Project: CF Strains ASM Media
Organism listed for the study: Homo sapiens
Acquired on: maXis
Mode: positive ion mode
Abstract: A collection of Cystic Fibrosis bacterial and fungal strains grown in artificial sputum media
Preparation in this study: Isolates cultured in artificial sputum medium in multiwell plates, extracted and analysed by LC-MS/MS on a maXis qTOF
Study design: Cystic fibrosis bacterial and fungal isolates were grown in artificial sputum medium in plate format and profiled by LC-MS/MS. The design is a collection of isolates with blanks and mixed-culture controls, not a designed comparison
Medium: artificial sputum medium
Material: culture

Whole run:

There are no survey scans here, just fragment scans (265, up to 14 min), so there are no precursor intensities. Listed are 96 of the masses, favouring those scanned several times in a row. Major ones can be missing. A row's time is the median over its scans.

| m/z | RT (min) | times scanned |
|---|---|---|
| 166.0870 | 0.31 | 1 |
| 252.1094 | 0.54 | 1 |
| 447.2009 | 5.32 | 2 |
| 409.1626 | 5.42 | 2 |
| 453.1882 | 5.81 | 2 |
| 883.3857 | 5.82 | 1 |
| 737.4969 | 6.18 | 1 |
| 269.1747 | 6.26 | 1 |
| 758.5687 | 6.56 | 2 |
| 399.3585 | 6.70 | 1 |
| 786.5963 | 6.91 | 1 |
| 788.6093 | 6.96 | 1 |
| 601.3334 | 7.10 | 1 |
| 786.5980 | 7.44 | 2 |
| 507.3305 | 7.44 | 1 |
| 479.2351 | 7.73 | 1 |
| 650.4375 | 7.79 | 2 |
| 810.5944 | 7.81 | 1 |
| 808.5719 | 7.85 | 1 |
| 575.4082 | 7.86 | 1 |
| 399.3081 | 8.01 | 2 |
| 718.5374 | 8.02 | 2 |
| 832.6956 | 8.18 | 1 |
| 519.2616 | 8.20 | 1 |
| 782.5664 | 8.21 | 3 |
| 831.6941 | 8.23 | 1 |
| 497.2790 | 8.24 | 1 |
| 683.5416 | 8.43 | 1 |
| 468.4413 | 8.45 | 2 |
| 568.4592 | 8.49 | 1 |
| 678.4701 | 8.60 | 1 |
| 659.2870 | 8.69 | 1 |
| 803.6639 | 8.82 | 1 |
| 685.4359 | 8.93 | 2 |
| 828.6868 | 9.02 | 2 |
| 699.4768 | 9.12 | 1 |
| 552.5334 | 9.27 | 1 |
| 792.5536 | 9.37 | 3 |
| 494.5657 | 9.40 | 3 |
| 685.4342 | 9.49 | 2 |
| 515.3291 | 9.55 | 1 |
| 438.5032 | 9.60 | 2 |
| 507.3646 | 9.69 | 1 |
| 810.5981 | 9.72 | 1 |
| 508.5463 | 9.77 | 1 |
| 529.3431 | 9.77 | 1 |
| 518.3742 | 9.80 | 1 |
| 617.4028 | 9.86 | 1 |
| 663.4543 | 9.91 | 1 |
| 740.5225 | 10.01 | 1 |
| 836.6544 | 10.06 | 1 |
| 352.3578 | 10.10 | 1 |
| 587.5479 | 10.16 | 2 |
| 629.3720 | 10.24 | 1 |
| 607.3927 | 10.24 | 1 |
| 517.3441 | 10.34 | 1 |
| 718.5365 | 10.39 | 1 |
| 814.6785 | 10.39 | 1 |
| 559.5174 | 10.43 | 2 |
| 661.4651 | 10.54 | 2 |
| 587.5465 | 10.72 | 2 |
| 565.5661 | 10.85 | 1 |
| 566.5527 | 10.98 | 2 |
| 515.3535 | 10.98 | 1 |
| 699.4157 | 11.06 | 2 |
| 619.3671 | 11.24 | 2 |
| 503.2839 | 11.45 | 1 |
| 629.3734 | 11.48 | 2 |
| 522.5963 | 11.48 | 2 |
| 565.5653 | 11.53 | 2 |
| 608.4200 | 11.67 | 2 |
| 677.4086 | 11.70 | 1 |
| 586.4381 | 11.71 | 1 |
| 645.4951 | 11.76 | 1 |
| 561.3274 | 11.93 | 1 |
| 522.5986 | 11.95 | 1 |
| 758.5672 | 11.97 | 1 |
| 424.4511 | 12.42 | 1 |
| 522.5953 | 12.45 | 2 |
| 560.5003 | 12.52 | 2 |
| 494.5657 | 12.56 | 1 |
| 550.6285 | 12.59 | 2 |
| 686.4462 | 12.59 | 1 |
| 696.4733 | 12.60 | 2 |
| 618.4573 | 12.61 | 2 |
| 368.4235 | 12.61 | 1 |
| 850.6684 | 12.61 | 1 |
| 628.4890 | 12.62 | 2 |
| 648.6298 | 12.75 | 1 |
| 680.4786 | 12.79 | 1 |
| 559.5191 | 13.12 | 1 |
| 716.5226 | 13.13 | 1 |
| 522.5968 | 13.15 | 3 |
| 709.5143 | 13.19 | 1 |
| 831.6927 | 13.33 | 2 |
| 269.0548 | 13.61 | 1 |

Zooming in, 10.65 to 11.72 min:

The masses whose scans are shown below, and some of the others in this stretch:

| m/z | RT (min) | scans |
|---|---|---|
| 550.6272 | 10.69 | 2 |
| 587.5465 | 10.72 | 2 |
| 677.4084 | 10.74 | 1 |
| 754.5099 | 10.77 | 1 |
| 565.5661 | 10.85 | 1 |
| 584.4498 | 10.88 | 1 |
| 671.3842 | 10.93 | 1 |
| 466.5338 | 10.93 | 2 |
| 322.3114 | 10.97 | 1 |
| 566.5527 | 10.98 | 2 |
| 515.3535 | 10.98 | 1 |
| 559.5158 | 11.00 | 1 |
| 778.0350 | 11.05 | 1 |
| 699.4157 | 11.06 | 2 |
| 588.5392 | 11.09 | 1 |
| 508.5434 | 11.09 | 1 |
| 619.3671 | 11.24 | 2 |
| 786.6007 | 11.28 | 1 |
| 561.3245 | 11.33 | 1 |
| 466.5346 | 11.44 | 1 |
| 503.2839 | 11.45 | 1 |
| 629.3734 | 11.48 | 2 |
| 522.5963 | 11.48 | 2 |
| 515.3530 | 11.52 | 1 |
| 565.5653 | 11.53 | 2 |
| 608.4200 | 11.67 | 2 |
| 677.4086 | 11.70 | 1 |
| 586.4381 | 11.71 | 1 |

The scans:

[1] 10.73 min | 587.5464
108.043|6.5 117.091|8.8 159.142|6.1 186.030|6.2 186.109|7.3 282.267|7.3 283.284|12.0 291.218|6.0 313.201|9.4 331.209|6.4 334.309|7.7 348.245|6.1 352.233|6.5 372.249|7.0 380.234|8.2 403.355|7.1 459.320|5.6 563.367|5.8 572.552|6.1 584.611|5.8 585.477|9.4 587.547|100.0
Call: Ion formula C36H72N2NaO2+; adduct and structure open. Another ion of the same compound would help confirm this.

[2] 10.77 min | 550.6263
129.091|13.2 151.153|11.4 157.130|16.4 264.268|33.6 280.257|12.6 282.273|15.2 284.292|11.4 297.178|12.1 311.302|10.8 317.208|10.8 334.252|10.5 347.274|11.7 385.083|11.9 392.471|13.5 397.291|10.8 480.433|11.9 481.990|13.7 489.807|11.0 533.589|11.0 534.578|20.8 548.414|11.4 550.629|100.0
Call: Best ion formula, uncertain: C38H80N+. This scan alone may not settle the call. Much of the strong signal is not assigned to this ion.

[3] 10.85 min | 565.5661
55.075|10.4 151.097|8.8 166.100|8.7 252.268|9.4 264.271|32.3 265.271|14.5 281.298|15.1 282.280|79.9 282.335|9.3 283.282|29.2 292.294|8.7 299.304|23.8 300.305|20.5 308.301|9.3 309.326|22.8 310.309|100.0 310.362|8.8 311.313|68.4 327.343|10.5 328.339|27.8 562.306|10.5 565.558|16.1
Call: Tentatively N-[2-(hexadecanoylamino)ethyl]octadecanamide, CCCCCCCCCCCCCCCCCC(=O)NCCNC(=O)CCCCCCCCCCCCCCC or a related isomer (C36H72N2O2, [M+H]+).
Assigned peaks:
  310.309: C20H40NO+
  309.326: C20H41N2+
  299.304: C18H39N2O+
  282.280: C18H36NO+
  281.298: C18H37N2+
  264.271: C18H34N+
  252.268: C17H34N+

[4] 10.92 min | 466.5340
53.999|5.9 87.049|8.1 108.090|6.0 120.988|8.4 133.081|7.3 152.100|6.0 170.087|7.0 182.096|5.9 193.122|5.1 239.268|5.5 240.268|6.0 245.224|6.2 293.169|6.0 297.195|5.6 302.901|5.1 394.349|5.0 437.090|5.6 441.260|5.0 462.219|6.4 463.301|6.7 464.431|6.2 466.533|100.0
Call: Best ion formula, uncertain: C32H68N+.

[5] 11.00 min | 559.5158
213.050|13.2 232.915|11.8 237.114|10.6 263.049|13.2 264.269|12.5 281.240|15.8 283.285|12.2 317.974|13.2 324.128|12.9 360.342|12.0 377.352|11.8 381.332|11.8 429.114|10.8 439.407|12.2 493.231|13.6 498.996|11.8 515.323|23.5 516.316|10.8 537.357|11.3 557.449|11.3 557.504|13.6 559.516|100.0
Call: Best ion formula, uncertain: C34H68N2NaO2+. Another ion of the same compound would help confirm this.

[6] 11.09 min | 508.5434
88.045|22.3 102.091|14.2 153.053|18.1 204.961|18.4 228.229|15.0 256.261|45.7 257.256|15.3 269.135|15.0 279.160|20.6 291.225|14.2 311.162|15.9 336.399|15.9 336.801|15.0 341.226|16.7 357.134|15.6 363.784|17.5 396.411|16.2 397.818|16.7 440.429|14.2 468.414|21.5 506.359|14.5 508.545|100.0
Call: Best ion formula, uncertain: C34H70NO+. This scan alone may not settle the call.

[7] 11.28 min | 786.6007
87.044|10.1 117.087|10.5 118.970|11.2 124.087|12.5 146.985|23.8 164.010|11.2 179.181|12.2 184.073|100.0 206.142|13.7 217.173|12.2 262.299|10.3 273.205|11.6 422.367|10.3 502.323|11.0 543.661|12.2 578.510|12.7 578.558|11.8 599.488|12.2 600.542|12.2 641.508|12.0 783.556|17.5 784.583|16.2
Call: Best ion formula, uncertain: C44H85NO8P+. Likely class: Glycerophospholipids.
Assigned peaks:
  273.205: C15H29O4+
  184.073: C5H15NO4P+
  179.181: C13H23+
  164.010: C4H7NO4P+
  146.985: C4H4O4P+
  87.044: C4H7O2+

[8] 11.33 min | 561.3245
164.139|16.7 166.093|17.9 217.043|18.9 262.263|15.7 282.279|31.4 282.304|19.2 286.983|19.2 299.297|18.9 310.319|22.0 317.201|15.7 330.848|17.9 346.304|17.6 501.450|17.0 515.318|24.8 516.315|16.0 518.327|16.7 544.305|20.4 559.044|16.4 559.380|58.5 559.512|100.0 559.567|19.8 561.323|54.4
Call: Mass differences fit CH2O2 to 515.318. Small ions: 164.139 C6H18N3O2+. No confident formula. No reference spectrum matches.

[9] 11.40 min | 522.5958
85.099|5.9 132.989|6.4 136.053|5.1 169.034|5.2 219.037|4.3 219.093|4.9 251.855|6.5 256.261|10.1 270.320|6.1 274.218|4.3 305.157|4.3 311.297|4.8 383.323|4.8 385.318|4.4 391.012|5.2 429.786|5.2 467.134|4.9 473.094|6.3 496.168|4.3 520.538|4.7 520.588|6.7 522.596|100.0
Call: Best ion formula, uncertain: C36H76N+. This scan alone may not settle the call.

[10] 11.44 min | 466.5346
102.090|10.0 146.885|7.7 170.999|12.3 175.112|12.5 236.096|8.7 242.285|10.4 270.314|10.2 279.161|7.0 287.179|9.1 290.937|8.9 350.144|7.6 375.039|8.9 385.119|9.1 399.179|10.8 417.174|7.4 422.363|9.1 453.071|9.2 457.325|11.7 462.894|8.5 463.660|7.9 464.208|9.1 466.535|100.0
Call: Best ion formula, uncertain: C32H68N+.

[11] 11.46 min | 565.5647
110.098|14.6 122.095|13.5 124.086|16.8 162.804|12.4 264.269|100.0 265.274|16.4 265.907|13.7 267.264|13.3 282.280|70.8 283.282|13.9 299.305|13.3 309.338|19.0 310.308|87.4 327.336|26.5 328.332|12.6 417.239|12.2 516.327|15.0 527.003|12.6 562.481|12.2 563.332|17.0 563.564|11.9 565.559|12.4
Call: Tentatively N-[2-(hexadecanoylamino)ethyl]octadecanamide, CCCCCCCCCCCCCCCCCC(=O)NCCNC(=O)CCCCCCCCCCCCCCC or a related isomer (C36H72N2O2, [M+H]+). This scan alone may not settle the call.
Assigned peaks:
  327.336: C20H43N2O+
  310.308: C20H40NO+
  299.305: C18H39N2O+
  282.280: C18H36NO+
  264.269: C18H34N+

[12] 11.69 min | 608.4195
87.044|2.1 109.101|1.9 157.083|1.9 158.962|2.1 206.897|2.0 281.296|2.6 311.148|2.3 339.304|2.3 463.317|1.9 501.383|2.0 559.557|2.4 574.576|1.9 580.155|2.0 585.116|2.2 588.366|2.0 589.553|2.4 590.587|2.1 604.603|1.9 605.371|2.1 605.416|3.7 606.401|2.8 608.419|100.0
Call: Best ion formula, uncertain: C38H55N3NaO2+. Another ion of the same compound would help confirm this.

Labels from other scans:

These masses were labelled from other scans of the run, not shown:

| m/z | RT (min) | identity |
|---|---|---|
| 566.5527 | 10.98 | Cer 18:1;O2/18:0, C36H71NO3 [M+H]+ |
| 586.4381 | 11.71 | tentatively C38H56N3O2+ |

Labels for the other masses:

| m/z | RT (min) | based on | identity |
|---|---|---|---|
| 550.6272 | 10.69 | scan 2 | tentatively C38H80N+ (the spectrum may be mixed) |
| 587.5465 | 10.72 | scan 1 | probably C36H72N2NaO2+ |
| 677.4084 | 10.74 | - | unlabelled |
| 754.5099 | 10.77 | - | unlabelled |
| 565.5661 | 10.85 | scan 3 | tentatively N-[2-(hexadecanoylamino)ethyl]octadecanamide or an isomer, C36H72N2O2 [M+H]+, usually a lab contaminant |
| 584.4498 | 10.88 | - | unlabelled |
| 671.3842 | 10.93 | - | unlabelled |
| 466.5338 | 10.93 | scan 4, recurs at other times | tentatively C32H68N+ (perhaps background, or a peak's tail) |
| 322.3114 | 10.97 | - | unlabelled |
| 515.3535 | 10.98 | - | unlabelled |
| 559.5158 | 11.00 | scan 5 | tentatively C34H68N2NaO2+ |
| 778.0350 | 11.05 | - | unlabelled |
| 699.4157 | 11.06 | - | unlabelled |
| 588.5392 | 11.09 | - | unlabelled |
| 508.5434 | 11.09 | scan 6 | tentatively C34H70NO+ |
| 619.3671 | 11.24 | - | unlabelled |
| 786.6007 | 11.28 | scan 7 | tentatively C44H85NO8P+ |
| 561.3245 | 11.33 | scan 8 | unlabelled |
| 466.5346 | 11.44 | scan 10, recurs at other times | tentatively C32H68N+ (perhaps background, or a peak's tail) |
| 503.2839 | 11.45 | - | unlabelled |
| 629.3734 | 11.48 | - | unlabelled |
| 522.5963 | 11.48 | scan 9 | tentatively C36H76N+ |
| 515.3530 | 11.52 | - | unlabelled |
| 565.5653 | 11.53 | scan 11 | tentatively N-[2-(hexadecanoylamino)ethyl]octadecanamide or an isomer, C36H72N2O2 [M+H]+, usually a lab contaminant |
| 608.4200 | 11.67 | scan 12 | tentatively C38H55N3NaO2+ |
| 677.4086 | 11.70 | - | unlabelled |